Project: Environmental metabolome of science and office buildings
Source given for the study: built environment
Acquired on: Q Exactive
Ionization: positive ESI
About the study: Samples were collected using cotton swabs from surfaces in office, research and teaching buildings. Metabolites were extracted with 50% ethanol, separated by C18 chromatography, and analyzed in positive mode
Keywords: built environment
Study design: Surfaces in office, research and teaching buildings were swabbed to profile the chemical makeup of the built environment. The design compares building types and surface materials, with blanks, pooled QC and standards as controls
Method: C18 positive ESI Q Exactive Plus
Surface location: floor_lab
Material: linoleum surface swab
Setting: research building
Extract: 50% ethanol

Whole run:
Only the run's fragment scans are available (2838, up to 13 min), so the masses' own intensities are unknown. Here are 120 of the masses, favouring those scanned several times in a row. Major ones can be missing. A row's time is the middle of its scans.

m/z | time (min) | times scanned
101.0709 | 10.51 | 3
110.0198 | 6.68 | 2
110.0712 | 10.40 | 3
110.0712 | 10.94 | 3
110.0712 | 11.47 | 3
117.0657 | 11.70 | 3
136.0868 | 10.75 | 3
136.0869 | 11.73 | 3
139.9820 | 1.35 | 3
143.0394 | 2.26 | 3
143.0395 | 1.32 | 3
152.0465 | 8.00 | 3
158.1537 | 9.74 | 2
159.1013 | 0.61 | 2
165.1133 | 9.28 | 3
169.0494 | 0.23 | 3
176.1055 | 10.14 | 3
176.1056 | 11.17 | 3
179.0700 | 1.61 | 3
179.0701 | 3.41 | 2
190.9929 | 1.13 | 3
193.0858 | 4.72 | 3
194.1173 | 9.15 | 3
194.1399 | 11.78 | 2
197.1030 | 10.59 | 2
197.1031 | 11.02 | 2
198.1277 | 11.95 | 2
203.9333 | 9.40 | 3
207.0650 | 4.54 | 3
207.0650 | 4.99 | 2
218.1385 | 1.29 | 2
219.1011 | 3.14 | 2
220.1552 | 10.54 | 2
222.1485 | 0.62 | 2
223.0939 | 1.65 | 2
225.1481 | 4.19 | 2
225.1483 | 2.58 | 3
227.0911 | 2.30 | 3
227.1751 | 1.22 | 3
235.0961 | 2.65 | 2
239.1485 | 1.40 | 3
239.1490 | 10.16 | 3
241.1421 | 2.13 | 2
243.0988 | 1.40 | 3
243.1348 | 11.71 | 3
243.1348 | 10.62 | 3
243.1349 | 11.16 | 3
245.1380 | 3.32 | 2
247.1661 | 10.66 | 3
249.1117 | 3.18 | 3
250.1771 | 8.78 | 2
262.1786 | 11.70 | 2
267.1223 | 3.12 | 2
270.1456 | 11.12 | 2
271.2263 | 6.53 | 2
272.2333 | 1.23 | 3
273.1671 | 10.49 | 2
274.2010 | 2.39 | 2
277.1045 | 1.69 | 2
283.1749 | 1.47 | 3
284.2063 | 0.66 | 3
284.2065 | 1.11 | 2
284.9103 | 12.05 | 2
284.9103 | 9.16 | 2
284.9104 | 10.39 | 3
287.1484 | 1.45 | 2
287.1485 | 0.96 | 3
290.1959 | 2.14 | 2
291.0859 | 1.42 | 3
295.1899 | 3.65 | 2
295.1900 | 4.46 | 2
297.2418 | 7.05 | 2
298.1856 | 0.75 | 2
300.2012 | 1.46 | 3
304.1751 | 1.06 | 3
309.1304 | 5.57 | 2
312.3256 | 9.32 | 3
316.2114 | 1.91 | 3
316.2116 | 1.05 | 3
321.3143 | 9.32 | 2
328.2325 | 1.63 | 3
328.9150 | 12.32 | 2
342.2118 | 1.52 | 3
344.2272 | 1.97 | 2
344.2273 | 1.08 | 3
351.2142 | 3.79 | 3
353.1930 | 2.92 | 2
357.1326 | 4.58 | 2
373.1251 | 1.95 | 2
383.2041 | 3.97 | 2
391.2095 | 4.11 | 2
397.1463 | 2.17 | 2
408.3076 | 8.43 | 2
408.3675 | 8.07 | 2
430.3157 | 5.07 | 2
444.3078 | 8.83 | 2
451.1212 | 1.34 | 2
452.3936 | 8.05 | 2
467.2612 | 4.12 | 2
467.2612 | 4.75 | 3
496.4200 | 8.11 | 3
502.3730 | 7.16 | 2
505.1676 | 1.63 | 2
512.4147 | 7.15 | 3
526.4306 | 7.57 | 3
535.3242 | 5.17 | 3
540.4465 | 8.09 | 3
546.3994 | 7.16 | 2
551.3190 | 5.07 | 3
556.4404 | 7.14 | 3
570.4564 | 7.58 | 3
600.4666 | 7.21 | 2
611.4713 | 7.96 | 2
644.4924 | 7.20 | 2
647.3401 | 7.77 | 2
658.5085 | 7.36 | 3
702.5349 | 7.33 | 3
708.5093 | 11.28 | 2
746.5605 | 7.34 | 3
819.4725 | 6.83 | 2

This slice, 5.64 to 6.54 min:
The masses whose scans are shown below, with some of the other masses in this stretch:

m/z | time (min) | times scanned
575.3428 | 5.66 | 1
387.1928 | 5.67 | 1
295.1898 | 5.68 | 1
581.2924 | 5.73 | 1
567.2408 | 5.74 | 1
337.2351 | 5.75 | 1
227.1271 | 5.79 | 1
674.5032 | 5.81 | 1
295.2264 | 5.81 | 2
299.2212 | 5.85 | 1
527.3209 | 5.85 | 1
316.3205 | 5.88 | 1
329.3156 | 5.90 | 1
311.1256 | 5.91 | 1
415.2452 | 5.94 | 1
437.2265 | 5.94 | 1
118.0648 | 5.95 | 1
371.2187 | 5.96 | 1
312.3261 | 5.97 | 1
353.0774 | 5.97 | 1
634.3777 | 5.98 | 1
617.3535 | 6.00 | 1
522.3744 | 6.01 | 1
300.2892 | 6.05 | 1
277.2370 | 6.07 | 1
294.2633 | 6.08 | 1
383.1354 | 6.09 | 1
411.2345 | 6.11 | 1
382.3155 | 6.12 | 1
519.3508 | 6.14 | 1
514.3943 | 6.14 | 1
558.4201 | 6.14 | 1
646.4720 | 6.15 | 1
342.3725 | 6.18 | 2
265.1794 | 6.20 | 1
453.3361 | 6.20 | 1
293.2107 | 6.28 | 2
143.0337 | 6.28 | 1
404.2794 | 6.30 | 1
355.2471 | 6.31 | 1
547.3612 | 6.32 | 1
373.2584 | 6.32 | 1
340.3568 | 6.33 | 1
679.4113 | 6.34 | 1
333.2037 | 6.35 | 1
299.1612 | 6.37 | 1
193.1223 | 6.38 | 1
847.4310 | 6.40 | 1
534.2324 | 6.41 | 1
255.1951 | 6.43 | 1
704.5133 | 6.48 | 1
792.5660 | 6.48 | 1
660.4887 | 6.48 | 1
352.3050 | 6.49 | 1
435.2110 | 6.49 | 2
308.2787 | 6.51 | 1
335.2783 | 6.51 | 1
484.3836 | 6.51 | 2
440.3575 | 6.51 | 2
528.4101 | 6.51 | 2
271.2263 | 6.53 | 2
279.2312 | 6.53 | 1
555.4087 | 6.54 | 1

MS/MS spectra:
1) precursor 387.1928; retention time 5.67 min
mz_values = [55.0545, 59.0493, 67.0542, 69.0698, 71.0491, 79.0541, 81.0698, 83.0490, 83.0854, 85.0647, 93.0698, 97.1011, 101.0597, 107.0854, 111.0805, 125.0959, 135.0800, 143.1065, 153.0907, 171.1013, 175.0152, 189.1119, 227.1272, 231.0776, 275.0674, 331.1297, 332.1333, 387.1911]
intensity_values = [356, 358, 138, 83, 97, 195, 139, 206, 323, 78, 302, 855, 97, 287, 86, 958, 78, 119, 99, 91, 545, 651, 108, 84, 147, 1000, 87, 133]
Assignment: Ion formula probably C21H27N2O5+. A better scan would help confirm this.
Annotated peaks: m/z 387.1911 C21H27N2O5+ (precursor) | m/z 227.1272 C12H19O4+ | m/z 189.1119 C9H17O4+ | m/z 171.1013 C9H15O3+ | m/z 153.0907 C9H13O2+ | m/z 143.1065 C8H15O2+ | m/z 135.0800 C9H11O+ | m/z 125.0959 C8H13O+ | m/z 111.0805 C7H11O+ | m/z 107.0854 C8H11+ | m/z 101.0597 C5H9O2+ | m/z 97.1011 C7H13+ | m/z 93.0698 C7H9+ | m/z 85.0647 C5H9O+ | m/z 83.0854 C6H11+ | m/z 83.0490 C5H7O+ | m/z 81.0698 C6H9+ | m/z 79.0541 C6H7+ | m/z 71.0491 C4H7O+ | m/z 69.0698 C5H9+ | m/z 67.0542 C5H7+ | m/z 59.0493 C3H7O+ | m/z 55.0545 C4H7+

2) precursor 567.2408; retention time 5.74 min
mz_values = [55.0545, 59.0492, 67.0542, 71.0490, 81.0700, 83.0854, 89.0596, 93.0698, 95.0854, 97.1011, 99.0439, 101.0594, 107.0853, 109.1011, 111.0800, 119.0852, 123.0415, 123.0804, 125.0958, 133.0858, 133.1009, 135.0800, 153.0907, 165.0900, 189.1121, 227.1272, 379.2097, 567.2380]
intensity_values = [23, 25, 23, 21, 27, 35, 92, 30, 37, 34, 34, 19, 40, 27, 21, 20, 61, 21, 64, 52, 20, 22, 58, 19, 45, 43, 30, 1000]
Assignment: Likely formula C26H40O12 ([M+Na]+, ion C26H40NaO12+).
Annotated peaks: m/z 567.2380 C26H40NaO12+ (precursor) | m/z 227.1272 C12H19O4+ | m/z 189.1121 C9H17O4+ | m/z 165.0900 C10H13O2+ | m/z 153.0907 C9H13O2+ | m/z 135.0800 C9H11O+ | m/z 133.1009 C10H13+ | m/z 133.0858 C6H13O3+ | m/z 125.0958 C8H13O+ | m/z 123.0804 C8H11O+ | m/z 123.0415 C5H8NaO2+ | m/z 119.0852 C9H11+ | m/z 111.0800 C7H11O+ | m/z 109.1011 C8H13+ | m/z 107.0853 C8H11+ | m/z 101.0594 C5H9O2+ | m/z 99.0439 C5H7O2+ | m/z 97.1011 C7H13+ | m/z 95.0854 C7H11+ | m/z 93.0698 C7H9+ | m/z 89.0596 C4H9O2+ | m/z 83.0854 C6H11+ | m/z 81.0700 C6H9+ | m/z 71.0490 C4H7O+ | m/z 67.0542 C5H7+ | m/z 59.0492 C3H7O+ | m/z 55.0545 C4H7+

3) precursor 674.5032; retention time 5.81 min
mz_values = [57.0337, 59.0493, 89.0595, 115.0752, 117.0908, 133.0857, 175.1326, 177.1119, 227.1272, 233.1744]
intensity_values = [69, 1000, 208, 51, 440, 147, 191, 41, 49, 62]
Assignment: Likely PPG (11), CC(O)COC(C)COC(C)COC(C)COC(C)COC(C)COC(C)COC(C)COC(C)COC(C)COC(C)CO (C33H68O12, [M+NH4]+). Likely class: Organooxygen compounds.
Annotated peaks: m/z 233.1744 C12H25O4+ | m/z 227.1272 C12H19O4+ | m/z 177.1119 C8H17O4+ | m/z 175.1326 C9H19O3+ | m/z 133.0857 C6H13O3+ | m/z 117.0908 C6H13O2+ | m/z 115.0752 C6H11O2+ | m/z 89.0595 C4H9O2+ | m/z 59.0493 C3H7O+ | m/z 57.0337 C3H5O+
Chance of each structure for C33H68O12 [M+NH4]+: 90% PPG (11), CC(O)COC(C)COC(C)COC(C)COC(C)COC(C)COC(C)COC(C)COC(C)COC(C)COC(C)CO | 10% none of these

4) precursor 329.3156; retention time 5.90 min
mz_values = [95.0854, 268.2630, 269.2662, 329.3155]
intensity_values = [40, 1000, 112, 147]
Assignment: [M+H]+ of C19H40N2O2; probably N,N-dimethyl-3-(tetradecanoylamino)propan-1-amine oxide, CCCCCCCCCCCCCC(=O)NCCC[N+](C)(C)[O-] or a near isomer. Likely class: Fatty Acyls.
Annotated peaks: m/z 329.3155 C19H41N2O2+ (precursor) | m/z 268.2630 C17H34NO+ (loss of C2H7NO) | m/z 95.0854 C7H11+

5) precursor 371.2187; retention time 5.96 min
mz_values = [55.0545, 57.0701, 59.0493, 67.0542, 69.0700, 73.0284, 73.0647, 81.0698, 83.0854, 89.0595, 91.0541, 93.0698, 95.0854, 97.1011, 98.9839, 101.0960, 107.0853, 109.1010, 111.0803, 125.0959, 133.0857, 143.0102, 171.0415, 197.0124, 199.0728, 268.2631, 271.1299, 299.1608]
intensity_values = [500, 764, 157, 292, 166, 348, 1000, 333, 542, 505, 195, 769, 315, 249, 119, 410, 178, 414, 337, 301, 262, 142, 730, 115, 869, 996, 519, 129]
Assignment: Small ions: 133.0857 C6H13O3+, 125.0959 C8H13O+, 111.0803 C7H11O+, 109.1010 C8H13+, 107.0853 C8H11+, 101.0960 C6H13O+, 97.1011 C7H13+, 95.0854 C7H11+, 93.0698 C7H9+, 91.0541 C7H7+, 89.0595 C4H9O2+, 83.0854 C6H11+, 81.0698 C6H9+, 73.0647 C4H9O+, 73.0284 C3H5O2+, 69.0700 C5H9+, 67.0542 C5H7+, 59.0493 C3H7O+, 57.0701 C4H9+, 55.0545 C4H7+. Commonly read as 133.0857 (polyethylene glycol unit), 91.0541 (benzyl or tropylium), 89.0595 (polyethylene glycol unit), though other structures fit.

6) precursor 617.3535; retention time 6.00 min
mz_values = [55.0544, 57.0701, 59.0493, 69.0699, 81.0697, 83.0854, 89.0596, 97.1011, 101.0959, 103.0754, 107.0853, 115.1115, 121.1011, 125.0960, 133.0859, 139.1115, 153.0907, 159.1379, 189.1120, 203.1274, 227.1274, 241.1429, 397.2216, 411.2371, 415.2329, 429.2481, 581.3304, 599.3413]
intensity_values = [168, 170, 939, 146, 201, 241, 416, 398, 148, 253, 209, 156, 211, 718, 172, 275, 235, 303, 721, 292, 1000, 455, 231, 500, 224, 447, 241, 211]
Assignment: Ion formula probably C31H53O12+.
Annotated peaks: m/z 599.3413 C31H51O11+ (loss of H2O) | m/z 581.3304 C31H49O10+ (loss of 2 H2O) | m/z 429.2481 C22H37O8+ | m/z 415.2329 C21H35O8+ | m/z 411.2371 C22H35O7+ | m/z 397.2216 C21H33O7+ | m/z 241.1429 C13H21O4+ | m/z 227.1274 C12H19O4+ | m/z 203.1274 C10H19O4+ | m/z 189.1120 C9H17O4+ | m/z 159.1379 C9H19O2+ | m/z 153.0907 C9H13O2+ | m/z 139.1115 C9H15O+ | m/z 133.0859 C6H13O3+ | m/z 125.0960 C8H13O+ | m/z 121.1011 C9H13+ | m/z 115.1115 C7H15O+ | m/z 107.0853 C8H11+ | m/z 103.0754 C5H11O2+ | m/z 101.0959 C6H13O+ | m/z 97.1011 C7H13+ | m/z 89.0596 C4H9O2+ | m/z 83.0854 C6H11+ | m/z 81.0697 C6H9+ | m/z 69.0699 C5H9+ | m/z 59.0493 C3H7O+ | m/z 57.0701 C4H9+ | m/z 55.0544 C4H7+

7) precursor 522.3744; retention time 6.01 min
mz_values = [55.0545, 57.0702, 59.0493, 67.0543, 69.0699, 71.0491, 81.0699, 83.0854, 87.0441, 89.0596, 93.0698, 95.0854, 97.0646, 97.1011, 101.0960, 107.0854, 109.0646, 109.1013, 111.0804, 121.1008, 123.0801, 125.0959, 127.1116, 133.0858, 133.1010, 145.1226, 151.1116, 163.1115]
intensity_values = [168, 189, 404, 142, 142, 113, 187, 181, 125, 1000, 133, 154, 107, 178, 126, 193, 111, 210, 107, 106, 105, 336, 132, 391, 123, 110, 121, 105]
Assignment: Small ions: 163.1115 C11H15O+, 151.1116 C10H15O+, 145.1226 C8H17O2+, 133.1010 C10H13+, 133.0858 C6H13O3+, 127.1116 C8H15O+, 125.0959 C8H13O+, 123.0801 C8H11O+, 121.1008 C9H13+, 111.0804 C7H11O+, 109.1013 C8H13+, 109.0646 C7H9O+, 107.0854 C8H11+, 101.0960 C6H13O+, 97.1011 C7H13+, 97.0646 C6H9O+, 95.0854 C7H11+, 93.0698 C7H9+, 89.0596 C4H9O2+, 87.0441 C4H7O2+, 83.0854 C6H11+, 81.0699 C6H9+, 71.0491 C4H7O+, 69.0699 C5H9+, 67.0543 C5H7+, 59.0493 C3H7O+, 57.0702 C4H9+, 55.0545 C4H7+. Commonly read as 133.0858 (polyethylene glycol unit), 89.0596 (polyethylene glycol unit), though other structures fit. Candidate ion formulas, none certain: C25H52N3O8+ 0.11.

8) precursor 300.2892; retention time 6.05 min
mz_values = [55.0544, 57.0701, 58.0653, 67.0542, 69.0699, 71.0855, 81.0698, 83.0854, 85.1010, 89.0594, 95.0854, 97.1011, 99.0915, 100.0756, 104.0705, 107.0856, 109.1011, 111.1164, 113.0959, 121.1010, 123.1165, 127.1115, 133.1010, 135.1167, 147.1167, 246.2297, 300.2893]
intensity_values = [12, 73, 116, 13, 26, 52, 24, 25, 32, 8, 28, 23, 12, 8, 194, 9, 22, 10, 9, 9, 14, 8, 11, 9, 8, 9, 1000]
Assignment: Composition C18H38NO2+; not identified further.
Annotated peaks: m/z 300.2893 C18H38NO2+ (precursor) | m/z 147.1167 C11H15+ | m/z 135.1167 C10H15+ | m/z 133.1010 C10H13+ | m/z 127.1115 C8H15O+ | m/z 123.1165 C9H15+ | m/z 121.1010 C9H13+ | m/z 113.0959 C7H13O+ | m/z 111.1164 C8H15+ | m/z 109.1011 C8H13+ | m/z 107.0856 C8H11+ | m/z 104.0705 C4H10NO2+ | m/z 100.0756 C5H10NO+ | m/z 97.1011 C7H13+ | m/z 95.0854 C7H11+ | m/z 85.1010 C6H13+ | m/z 83.0854 C6H11+ | m/z 81.0698 C6H9+ | m/z 71.0855 C5H11+ | m/z 69.0699 C5H9+ | m/z 67.0542 C5H7+ | m/z 58.0653 C3H8N+ | m/z 57.0701 C4H9+ | m/z 55.0544 C4H7+

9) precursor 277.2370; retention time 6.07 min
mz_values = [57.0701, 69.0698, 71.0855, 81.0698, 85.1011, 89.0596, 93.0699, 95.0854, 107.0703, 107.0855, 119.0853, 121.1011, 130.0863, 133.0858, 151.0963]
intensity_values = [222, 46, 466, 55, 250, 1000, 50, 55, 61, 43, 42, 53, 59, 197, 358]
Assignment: Tentatively 2-[2-(2-nonoxyethoxy)ethoxy]ethanol, CCCCCCCCCOCCOCCOCCO (C15H32O4, [M+H]+). Likely class: Organooxygen compounds.
Annotated peaks: m/z 151.0963 C6H15O4+ | m/z 121.1011 C9H13+ | m/z 119.0853 C9H11+ | m/z 107.0855 C8H11+ | m/z 107.0703 C4H11O3+ | m/z 95.0854 C7H11+ | m/z 93.0699 C7H9+ | m/z 85.1011 C6H13+ | m/z 81.0698 C6H9+ | m/z 71.0855 C5H11+ | m/z 69.0698 C5H9+ | m/z 57.0701 C4H9+
Chance of each structure for C15H32O4 [M+H]+: 56% 2-[2-(2-nonoxyethoxy)ethoxy]ethanol, CCCCCCCCCOCCOCCOCCO | 44% none of these

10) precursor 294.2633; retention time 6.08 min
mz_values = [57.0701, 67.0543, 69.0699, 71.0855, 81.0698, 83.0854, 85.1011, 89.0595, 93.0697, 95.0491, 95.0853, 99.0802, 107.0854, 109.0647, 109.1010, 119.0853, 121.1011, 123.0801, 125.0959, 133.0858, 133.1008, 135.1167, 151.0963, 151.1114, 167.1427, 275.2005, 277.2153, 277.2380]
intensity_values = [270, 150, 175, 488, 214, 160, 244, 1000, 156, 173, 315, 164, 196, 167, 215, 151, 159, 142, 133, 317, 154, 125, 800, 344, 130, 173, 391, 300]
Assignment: Appears at about the same time as scan 9, and the two masses fit one molecule, C15H32O4, as [M+H]+ there and [M+NH4]+ here. That would make the ion C15H36NO4+.
Annotated peaks: m/z 151.1114 C10H15O+ | m/z 151.0963 C6H15O4+ | m/z 135.1167 C10H15+ | m/z 133.1008 C10H13+ | m/z 125.0959 C8H13O+ | m/z 123.0801 C8H11O+ | m/z 121.1011 C9H13+ | m/z 119.0853 C9H11+ | m/z 109.1010 C8H13+ | m/z 109.0647 C7H9O+ | m/z 107.0854 C8H11+ | m/z 99.0802 C6H11O+ | m/z 95.0853 C7H11+ | m/z 95.0491 C6H7O+ | m/z 93.0697 C7H9+ | m/z 85.1011 C6H13+ | m/z 83.0854 C6H11+ | m/z 81.0698 C6H9+ | m/z 71.0855 C5H11+ | m/z 69.0699 C5H9+ | m/z 67.0543 C5H7+ | m/z 57.0701 C4H9+
Chance of each structure for C15H32O4 [M+NH4]+: 44% 2-[2-(2-nonoxyethoxy)ethoxy]ethanol, CCCCCCCCCOCCOCCOCCO | 3% 2-[2-[2-(6-methyloctoxy)ethoxy]ethoxy]ethanol, CCC(C)CCCCCOCCOCCOCCO | 53% none of these

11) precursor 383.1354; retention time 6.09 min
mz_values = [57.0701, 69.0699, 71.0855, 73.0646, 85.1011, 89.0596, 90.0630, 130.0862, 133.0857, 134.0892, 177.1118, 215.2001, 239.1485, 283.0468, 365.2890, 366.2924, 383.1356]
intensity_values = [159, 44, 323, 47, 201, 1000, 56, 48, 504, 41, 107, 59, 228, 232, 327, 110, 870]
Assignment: Small ions: 133.0857 C6H13O3+, 89.0596 C4H9O2+, 85.1011 C6H13+, 71.0855 C5H11+, 57.0701 C4H9+. Commonly read as 133.0857 (polyethylene glycol unit), 89.0596 (polyethylene glycol unit), though other structures fit.

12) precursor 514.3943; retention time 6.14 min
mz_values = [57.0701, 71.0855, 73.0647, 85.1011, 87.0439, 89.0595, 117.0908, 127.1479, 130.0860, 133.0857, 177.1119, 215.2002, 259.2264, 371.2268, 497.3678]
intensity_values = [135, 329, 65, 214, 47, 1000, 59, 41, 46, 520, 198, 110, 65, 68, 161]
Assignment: Likely formula C25H52O9 ([M+NH4]+, ion C25H56NO9+). Likely class: Organooxygen compounds.
Annotated peaks: m/z 497.3678 C25H53O9+ (loss of NH3) | m/z 371.2268 C16H35O9+ | m/z 259.2264 C15H31O3+ | m/z 215.2002 C13H27O2+ | m/z 177.1119 C8H17O4+ | m/z 133.0857 C6H13O3+ | m/z 127.1479 C9H19+ | m/z 117.0908 C6H13O2+ | m/z 89.0595 C4H9O2+ | m/z 87.0439 C4H7O2+ | m/z 85.1011 C6H13+ | m/z 73.0647 C4H9O+ | m/z 71.0855 C5H11+ | m/z 57.0701 C4H9+
Chance of each structure for C25H52O9 [M+NH4]+: 46% CCCCCCCCCOCCOCCOCCOCCOCCOCCOCCOCCO | 3% CC(C)CCCCCCOCCOCCOCCOCCOCCOCCOCCOCCO (in silico) | 51% none of these

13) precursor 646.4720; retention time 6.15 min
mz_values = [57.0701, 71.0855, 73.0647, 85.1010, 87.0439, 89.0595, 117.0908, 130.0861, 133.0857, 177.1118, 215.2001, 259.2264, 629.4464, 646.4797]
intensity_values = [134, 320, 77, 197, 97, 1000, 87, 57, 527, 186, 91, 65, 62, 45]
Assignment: Composition C31H68NO12+; not identified further. Likely class: Organooxygen compounds.
Annotated peaks: m/z 646.4797 C31H68NO12+ (precursor) | m/z 629.4464 C31H65O12+ (loss of NH3) | m/z 259.2264 C15H31O3+ | m/z 215.2001 C13H27O2+ | m/z 177.1118 C8H17O4+ | m/z 133.0857 C6H13O3+ | m/z 117.0908 C6H13O2+ | m/z 89.0595 C4H9O2+ | m/z 87.0439 C4H7O2+ | m/z 85.1010 C6H13+ | m/z 73.0647 C4H9O+ | m/z 71.0855 C5H11+ | m/z 57.0701 C4H9+

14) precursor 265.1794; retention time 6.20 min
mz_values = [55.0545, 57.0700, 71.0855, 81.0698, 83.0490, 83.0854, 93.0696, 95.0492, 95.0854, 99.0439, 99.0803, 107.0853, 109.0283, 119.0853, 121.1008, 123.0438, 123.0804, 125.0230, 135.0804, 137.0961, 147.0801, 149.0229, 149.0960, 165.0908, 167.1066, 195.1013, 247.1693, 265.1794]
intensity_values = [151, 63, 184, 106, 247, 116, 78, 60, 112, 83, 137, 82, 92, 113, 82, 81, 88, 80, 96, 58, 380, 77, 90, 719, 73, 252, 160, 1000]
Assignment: Composition C16H25O3+; not identified further.
Annotated peaks: m/z 265.1794 C16H25O3+ (precursor) | m/z 247.1693 C16H23O2+ (loss of H2O) | m/z 195.1013 C11H15O3+ (loss of C5H10) | m/z 167.1066 C10H15O2+ (loss of C6H10O) | m/z 165.0908 C10H13O2+ | m/z 149.0960 C10H13O+ | m/z 147.0801 C10H11O+ | m/z 137.0961 C9H13O+ | m/z 135.0804 C9H11O+ | m/z 125.0230 C6H5O3+ | m/z 123.0804 C8H11O+ | m/z 123.0438 C7H7O2+ | m/z 121.1008 C9H13+ | m/z 119.0853 C9H11+ | m/z 109.0283 C6H5O2+ | m/z 107.0853 C8H11+ | m/z 99.0803 C6H11O+ | m/z 99.0439 C5H7O2+ | m/z 95.0854 C7H11+ | m/z 95.0492 C6H7O+ | m/z 93.0696 C7H9+ | m/z 83.0854 C6H11+ | m/z 83.0490 C5H7O+ | m/z 81.0698 C6H9+ | m/z 71.0855 C5H11+ | m/z 57.0700 C4H9+ | m/z 55.0545 C4H7+

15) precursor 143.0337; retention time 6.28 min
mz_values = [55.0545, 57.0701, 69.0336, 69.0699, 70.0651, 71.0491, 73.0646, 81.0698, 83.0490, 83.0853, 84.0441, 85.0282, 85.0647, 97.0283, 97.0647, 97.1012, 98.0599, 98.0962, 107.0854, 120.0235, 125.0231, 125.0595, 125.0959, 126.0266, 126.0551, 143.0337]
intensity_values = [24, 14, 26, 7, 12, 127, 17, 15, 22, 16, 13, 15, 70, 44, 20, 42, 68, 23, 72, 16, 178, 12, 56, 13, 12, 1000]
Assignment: Likely formula C6H6O4 ([M+H]+, ion C6H7O4+).
Annotated peaks: m/z 143.0337 C6H7O4+ (precursor) | m/z 125.0231 C6H5O3+ (loss of H2O) | m/z 97.0283 C5H5O2+ (loss of CH2O2) | m/z 85.0282 C4H5O2+ (loss of C2H2O2) | m/z 71.0491 C4H7O+ (loss of C2O3) | m/z 69.0336 C4H5O+ (loss of C2H2O3) | m/z 55.0545 C4H7+ (loss of C2O4)

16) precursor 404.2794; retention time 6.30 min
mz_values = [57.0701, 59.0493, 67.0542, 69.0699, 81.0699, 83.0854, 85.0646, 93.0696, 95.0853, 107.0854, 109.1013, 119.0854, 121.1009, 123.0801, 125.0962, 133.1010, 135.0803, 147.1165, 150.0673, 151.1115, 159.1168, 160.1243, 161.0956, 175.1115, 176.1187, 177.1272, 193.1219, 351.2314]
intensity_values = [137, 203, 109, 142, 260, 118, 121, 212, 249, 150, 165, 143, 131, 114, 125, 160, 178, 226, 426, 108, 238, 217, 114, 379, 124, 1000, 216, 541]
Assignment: Composition C24H38NO4+; not identified further.
Annotated peaks: m/z 351.2314 C24H31O2+ (loss of 2 H2O + NH3) | m/z 193.1219 C12H17O2+ | m/z 177.1272 C12H17O+ | m/z 176.1187 C12H16O+• | m/z 175.1115 C12H15O+ | m/z 161.0956 C11H13O+ | m/z 160.1243 C12H16+• | m/z 159.1168 C12H15+ | m/z 151.1115 C10H15O+ | m/z 150.0673 C9H10O2+• | m/z 147.1165 C11H15+ | m/z 135.0803 C9H11O+ | m/z 133.1010 C10H13+ | m/z 125.0962 C8H13O+ | m/z 123.0801 C8H11O+ | m/z 121.1009 C9H13+ | m/z 119.0854 C9H11+ | m/z 109.1013 C8H13+ | m/z 107.0854 C8H11+ | m/z 95.0853 C7H11+ | m/z 93.0696 C7H9+ | m/z 85.0646 C5H9O+ | m/z 83.0854 C6H11+ | m/z 81.0699 C6H9+ | m/z 69.0699 C5H9+ | m/z 67.0542 C5H7+ | m/z 59.0493 C3H7O+ | m/z 57.0701 C4H9+

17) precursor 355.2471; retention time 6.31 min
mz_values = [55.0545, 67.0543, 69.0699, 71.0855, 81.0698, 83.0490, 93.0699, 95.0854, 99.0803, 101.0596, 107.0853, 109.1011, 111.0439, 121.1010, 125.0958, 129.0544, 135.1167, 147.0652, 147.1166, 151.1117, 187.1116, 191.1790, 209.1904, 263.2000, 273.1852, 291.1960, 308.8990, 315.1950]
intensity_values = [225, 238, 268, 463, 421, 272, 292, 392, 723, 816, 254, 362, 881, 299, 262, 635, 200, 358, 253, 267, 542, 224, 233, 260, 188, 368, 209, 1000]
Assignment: Composition C20H35O5+; not identified further.
Annotated peaks: m/z 291.1960 C18H27O3+ | m/z 273.1852 C18H25O2+ | m/z 263.2000 C17H27O2+ (loss of C3H8O3) | m/z 209.1904 C14H25O+ | m/z 191.1790 C14H23+ | m/z 187.1116 C13H15O+ | m/z 151.1117 C10H15O+ | m/z 147.1166 C11H15+ | m/z 147.0652 C6H11O4+ | m/z 135.1167 C10H15+ | m/z 129.0544 C6H9O3+ | m/z 125.0958 C8H13O+ | m/z 121.1010 C9H13+ | m/z 111.0439 C6H7O2+ | m/z 109.1011 C8H13+ | m/z 107.0853 C8H11+ | m/z 101.0596 C5H9O2+ | m/z 99.0803 C6H11O+ | m/z 95.0854 C7H11+ | m/z 93.0699 C7H9+ | m/z 83.0490 C5H7O+ | m/z 81.0698 C6H9+ | m/z 71.0855 C5H11+ | m/z 69.0699 C5H9+ | m/z 67.0543 C5H7+ | m/z 55.0545 C4H7+

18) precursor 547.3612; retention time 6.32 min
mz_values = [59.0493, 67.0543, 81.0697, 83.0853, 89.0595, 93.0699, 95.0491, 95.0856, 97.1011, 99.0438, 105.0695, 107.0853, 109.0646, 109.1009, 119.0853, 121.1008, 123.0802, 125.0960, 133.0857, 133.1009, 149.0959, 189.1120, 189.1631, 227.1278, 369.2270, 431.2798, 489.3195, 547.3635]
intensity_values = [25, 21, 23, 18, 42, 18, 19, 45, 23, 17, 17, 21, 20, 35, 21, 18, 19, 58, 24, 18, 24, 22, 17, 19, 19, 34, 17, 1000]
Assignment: Formula only (level 4): ion C32H51O7+; adduct uncertain.
Annotated peaks: m/z 547.3635 C32H51O7+ (precursor) | m/z 489.3195 C29H45O6+ (loss of C3H6O) | m/z 431.2798 C26H39O5+ | m/z 369.2270 C20H33O6+ | m/z 227.1278 C12H19O4+ | m/z 189.1631 C14H21+ | m/z 189.1120 C9H17O4+ | m/z 149.0959 C10H13O+ | m/z 133.1009 C10H13+ | m/z 125.0960 C8H13O+ | m/z 123.0802 C8H11O+ | m/z 121.1008 C9H13+ | m/z 119.0853 C9H11+ | m/z 109.1009 C8H13+ | m/z 109.0646 C7H9O+ | m/z 107.0853 C8H11+ | m/z 105.0695 C8H9+ | m/z 99.0438 C5H7O2+ | m/z 97.1011 C7H13+ | m/z 95.0856 C7H11+ | m/z 95.0491 C6H7O+ | m/z 93.0699 C7H9+ | m/z 83.0853 C6H11+ | m/z 81.0697 C6H9+ | m/z 67.0543 C5H7+ | m/z 59.0493 C3H7O+

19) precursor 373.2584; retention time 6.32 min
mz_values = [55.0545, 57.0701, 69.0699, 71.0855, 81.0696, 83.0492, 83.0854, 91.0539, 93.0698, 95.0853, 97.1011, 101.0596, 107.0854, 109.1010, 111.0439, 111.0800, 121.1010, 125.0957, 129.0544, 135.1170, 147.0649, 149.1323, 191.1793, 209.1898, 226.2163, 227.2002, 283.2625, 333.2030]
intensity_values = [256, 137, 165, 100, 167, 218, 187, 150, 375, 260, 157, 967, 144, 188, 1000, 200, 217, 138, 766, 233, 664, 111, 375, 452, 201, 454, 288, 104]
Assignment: Likely formula C20H36O6 ([M+H]+, ion C20H37O6+).
Annotated peaks: m/z 283.2625 C18H35O2+ (loss of C2H2O4) | m/z 227.2002 C14H27O2+ | m/z 209.1898 C14H25O+ | m/z 191.1793 C14H23+ | m/z 149.1323 C11H17+ | m/z 147.0649 C6H11O4+ | m/z 135.1170 C10H15+ | m/z 129.0544 C6H9O3+ | m/z 125.0957 C8H13O+ | m/z 121.1010 C9H13+ | m/z 111.0800 C7H11O+ | m/z 111.0439 C6H7O2+ | m/z 109.1010 C8H13+ | m/z 107.0854 C8H11+ | m/z 101.0596 C5H9O2+ | m/z 97.1011 C7H13+ | m/z 95.0853 C7H11+ | m/z 93.0698 C7H9+ | m/z 91.0539 C7H7+ | m/z 83.0854 C6H11+ | m/z 83.0492 C5H7O+ | m/z 81.0696 C6H9+ | m/z 71.0855 C5H11+ | m/z 69.0699 C5H9+ | m/z 57.0701 C4H9+ | m/z 55.0545 C4H7+

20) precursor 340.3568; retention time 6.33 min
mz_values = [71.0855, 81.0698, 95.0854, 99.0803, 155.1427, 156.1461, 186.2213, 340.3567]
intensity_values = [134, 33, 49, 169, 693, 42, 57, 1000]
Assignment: Ion formula probably C22H46NO+.
Annotated peaks: m/z 340.3567 C22H46NO+ (precursor) | m/z 186.2213 C12H28N+ | m/z 155.1427 C10H19O+ | m/z 99.0803 C6H11O+ | m/z 95.0854 C7H11+ | m/z 81.0698 C6H9+ | m/z 71.0855 C5H11+
Chance of each structure for C22H46NO [M]+: 15% CCCCCCCCCC[N+](C)(C)CCCCC(=O)CCCCC (in silico) | 85% none of these

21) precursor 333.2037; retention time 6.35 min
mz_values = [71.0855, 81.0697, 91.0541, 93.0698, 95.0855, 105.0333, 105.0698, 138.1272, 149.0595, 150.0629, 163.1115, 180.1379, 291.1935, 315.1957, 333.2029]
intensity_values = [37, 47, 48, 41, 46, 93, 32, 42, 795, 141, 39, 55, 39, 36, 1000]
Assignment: Composition C18H30NaO4+; not identified further. This ion alone may not settle the call.
Annotated peaks: m/z 333.2029 C18H30NaO4+ (precursor) | m/z 291.1935 C16H28NaO3+ (loss of C2H2O) | m/z 163.1115 C11H15O+ | m/z 149.0595 C9H9O2+ | m/z 105.0698 C8H9+ | m/z 105.0333 C7H5O+ | m/z 95.0855 C7H11+ | m/z 93.0698 C7H9+ | m/z 91.0541 C7H7+ | m/z 81.0697 C6H9+ | m/z 71.0855 C5H11+

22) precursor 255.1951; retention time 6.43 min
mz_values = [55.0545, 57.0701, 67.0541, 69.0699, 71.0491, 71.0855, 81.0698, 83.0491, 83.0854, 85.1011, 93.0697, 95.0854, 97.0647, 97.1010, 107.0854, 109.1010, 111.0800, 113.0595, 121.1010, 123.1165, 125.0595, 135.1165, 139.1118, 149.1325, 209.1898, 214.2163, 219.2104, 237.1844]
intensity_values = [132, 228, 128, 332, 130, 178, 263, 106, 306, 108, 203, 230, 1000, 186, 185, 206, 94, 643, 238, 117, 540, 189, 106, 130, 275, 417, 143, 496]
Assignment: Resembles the [M+H]+ spectrum of FA 14:1 (m/z 227.2006); the precursor differs by +CO. So [M+H]+ of C15H26O3. Treat the relationship as a lead only.
Annotated peaks: m/z 237.1844 C15H25O2+ (loss of H2O) | m/z 209.1898 C14H25O+ (loss of CH2O2) | m/z 149.1325 C11H17+ | m/z 139.1118 C9H15O+ | m/z 135.1165 C10H15+ | m/z 125.0595 C7H9O2+ | m/z 123.1165 C9H15+ | m/z 121.1010 C9H13+ | m/z 113.0595 C6H9O2+ | m/z 111.0800 C7H11O+ | m/z 109.1010 C8H13+ | m/z 107.0854 C8H11+ | m/z 97.1010 C7H13+ | m/z 97.0647 C6H9O+ | m/z 95.0854 C7H11+ | m/z 93.0697 C7H9+ | m/z 85.1011 C6H13+ | m/z 83.0854 C6H11+ | m/z 83.0491 C5H7O+ | m/z 81.0698 C6H9+ | m/z 71.0855 C5H11+ | m/z 71.0491 C4H7O+ | m/z 69.0699 C5H9+ | m/z 67.0541 C5H7+ | m/z 57.0701 C4H9+ | m/z 55.0545 C4H7+

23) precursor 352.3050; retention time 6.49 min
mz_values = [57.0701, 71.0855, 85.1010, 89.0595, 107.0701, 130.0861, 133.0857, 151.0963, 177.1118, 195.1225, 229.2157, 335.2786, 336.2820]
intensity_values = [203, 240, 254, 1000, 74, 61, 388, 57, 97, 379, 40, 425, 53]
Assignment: Likely formula C18H38O5 ([M+NH4]+, ion C18H42NO5+). Likely class: Organooxygen compounds.
Annotated peaks: m/z 335.2786 C18H39O5+ (loss of NH3) | m/z 195.1225 C8H19O5+ | m/z 151.0963 C6H15O4+ | m/z 107.0701 C4H11O3+ | m/z 85.1010 C6H13+ | m/z 71.0855 C5H11+ | m/z 57.0701 C4H9+
Chance of each structure for C18H38O5 [M+NH4]+: 37% 2-[2-[2-(2-decoxyethoxy)ethoxy]ethoxy]ethanol, CCCCCCCCCCOCCOCCOCCOCCO | 5% 2-[2-[2-[2-(8-methylnonoxy)ethoxy]ethoxy]ethoxy]ethanol, CC(C)CCCCCCCOCCOCCOCCOCCO | 58% none of these

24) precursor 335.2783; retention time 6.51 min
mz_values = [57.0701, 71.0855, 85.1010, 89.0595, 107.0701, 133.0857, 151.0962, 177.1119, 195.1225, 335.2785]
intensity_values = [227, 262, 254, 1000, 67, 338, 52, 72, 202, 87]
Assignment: Elutes with scan 23, and together they fit one molecule, C18H38O5, as [M+NH4]+ there and [M+H]+ here. Tentatively 2-[2-[2-(2-decoxyethoxy)ethoxy]ethoxy]ethanol, CCCCCCCCCCOCCOCCOCCOCCO or a related isomer (C18H38O5, [M+H]+). Likely class: Organooxygen compounds.
Annotated peaks: m/z 335.2785 C18H39O5+ (precursor) | m/z 195.1225 C8H19O5+ | m/z 151.0962 C6H15O4+ | m/z 107.0701 C4H11O3+ | m/z 85.1010 C6H13+ | m/z 71.0855 C5H11+ | m/z 57.0701 C4H9+

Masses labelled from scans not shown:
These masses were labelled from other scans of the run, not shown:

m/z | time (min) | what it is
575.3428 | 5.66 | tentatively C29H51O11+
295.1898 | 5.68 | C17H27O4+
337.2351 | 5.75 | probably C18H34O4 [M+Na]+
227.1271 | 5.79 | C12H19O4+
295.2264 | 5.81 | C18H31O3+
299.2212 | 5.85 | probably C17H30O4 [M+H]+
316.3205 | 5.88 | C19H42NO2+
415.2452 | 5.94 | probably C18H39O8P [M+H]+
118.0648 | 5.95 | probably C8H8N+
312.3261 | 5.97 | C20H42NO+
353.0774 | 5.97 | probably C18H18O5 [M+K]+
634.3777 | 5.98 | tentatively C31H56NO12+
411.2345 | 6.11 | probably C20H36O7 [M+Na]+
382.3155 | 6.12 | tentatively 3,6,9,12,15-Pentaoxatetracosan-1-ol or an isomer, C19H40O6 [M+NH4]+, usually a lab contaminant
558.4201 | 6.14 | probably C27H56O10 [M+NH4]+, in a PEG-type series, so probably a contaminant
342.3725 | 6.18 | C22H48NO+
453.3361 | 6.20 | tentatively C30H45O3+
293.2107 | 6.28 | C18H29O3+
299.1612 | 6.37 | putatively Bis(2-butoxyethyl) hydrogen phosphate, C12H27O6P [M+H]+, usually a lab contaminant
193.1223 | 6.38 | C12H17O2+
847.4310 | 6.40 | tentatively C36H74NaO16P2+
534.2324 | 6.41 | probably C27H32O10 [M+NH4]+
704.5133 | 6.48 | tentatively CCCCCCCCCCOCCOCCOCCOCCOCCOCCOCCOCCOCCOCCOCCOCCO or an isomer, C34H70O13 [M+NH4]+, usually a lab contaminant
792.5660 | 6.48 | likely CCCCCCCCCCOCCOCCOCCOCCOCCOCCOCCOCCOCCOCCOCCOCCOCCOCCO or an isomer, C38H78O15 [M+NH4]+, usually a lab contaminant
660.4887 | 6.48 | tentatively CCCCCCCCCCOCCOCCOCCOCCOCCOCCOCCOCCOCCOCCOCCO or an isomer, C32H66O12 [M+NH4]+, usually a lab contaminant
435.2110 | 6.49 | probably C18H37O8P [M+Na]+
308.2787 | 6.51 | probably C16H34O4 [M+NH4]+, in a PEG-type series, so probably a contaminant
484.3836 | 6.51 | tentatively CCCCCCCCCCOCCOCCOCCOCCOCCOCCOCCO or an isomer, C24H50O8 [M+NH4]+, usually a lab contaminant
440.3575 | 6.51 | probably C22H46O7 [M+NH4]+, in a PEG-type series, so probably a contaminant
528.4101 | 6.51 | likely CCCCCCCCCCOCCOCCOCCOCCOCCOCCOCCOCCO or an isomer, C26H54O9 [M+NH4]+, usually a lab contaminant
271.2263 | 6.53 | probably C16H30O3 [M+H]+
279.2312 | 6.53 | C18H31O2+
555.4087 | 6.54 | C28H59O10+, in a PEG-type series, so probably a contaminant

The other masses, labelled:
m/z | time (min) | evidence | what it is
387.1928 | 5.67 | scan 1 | tentatively C21H27N2O5+
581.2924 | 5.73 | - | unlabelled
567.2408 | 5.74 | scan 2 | probably C26H40O12 [M+Na]+
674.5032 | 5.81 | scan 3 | likely PPG (11), C33H68O12 [M+NH4]+, usually a lab contaminant
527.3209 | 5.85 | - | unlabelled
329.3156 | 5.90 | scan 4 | likely N,N-dimethyl-3-(tetradecanoylamino)propan-1-amine oxide or an isomer, C19H40N2O2 [M+H]+, usually a lab contaminant
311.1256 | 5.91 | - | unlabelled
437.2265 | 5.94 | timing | probably [M+Na]+ of the molecule that gives 415.2452 (C18H39O8P)
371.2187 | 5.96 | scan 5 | unlabelled
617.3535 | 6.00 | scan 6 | tentatively C31H53O12+
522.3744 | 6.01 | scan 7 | unlabelled
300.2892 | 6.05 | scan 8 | C18H38NO2+
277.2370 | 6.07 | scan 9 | tentatively 2-[2-(2-nonoxyethoxy)ethoxy]ethanol, C15H32O4 [M+H]+, usually a lab contaminant
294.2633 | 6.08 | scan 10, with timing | probably [M+NH4]+ of the molecule that gives 277.2370 (tentatively 2-[2-(2-nonoxyethoxy)ethoxy]ethanol), usually a lab contaminant
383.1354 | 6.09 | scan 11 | unlabelled
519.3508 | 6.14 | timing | probably [M+Na]+ of the molecule that gives 514.3943 (C25H52O9), in a PEG-type series, so probably a contaminant
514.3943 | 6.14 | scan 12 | probably C25H52O9 [M+NH4]+, in a PEG-type series, so probably a contaminant
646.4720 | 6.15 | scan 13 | C31H68NO12+, in a PEG-type series, so probably a contaminant
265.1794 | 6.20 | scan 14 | C16H25O3+
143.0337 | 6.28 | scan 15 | probably C6H6O4 [M+H]+
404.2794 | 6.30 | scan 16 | C24H38NO4+
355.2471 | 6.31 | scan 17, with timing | probably [M+H-H2O]+ of the molecule that gives 373.2584 (C20H36O6)
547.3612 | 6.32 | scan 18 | C32H51O7+
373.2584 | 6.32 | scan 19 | probably C20H36O6 [M+H]+
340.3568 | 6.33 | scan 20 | tentatively C22H46NO+
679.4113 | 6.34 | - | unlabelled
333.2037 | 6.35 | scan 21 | probably C18H30NaO4+
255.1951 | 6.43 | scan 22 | probably C15H26O3 [M+H]+
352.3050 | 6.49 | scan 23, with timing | probably [M+NH4]+ of the molecule that gives 335.2783 (C18H38O5), usually a lab contaminant
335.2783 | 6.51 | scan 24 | tentatively 2-[2-[2-(2-decoxyethoxy)ethoxy]ethoxy]ethanol or an isomer, C18H38O5 [M+H]+, usually a lab contaminant

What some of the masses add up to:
- At 5.94 min, 2 masses probably come from one molecule, C18H39O8P: 415.2452 [M+H]+ and 437.2265 [M+Na]+.
- At 6.07 min, 2 masses probably come from one molecule, tentatively 2-[2-(2-nonoxyethoxy)ethoxy]ethanol (C15H32O4), usually a lab contaminant: 277.2370 [M+H]+ and 294.2633 [M+NH4]+.
- At 6.14 min, 2 masses probably come from one molecule, C25H52O9, in a PEG-type series, so probably a contaminant: 514.3943 [M+NH4]+ and 519.3508 [M+Na]+.
- At 6.32 min, 2 masses probably come from one molecule, C20H36O6: 373.2584 [M+H]+ and 355.2471 [M+H-H2O]+.
- At 6.51 min, 2 masses probably come from one molecule, tentatively 2-[2-[2-(2-decoxyethoxy)ethoxy]ethoxy]ethanol or an isomer (C18H38O5), usually a lab contaminant: 335.2783 [M+H]+ and 352.3050 [M+NH4]+.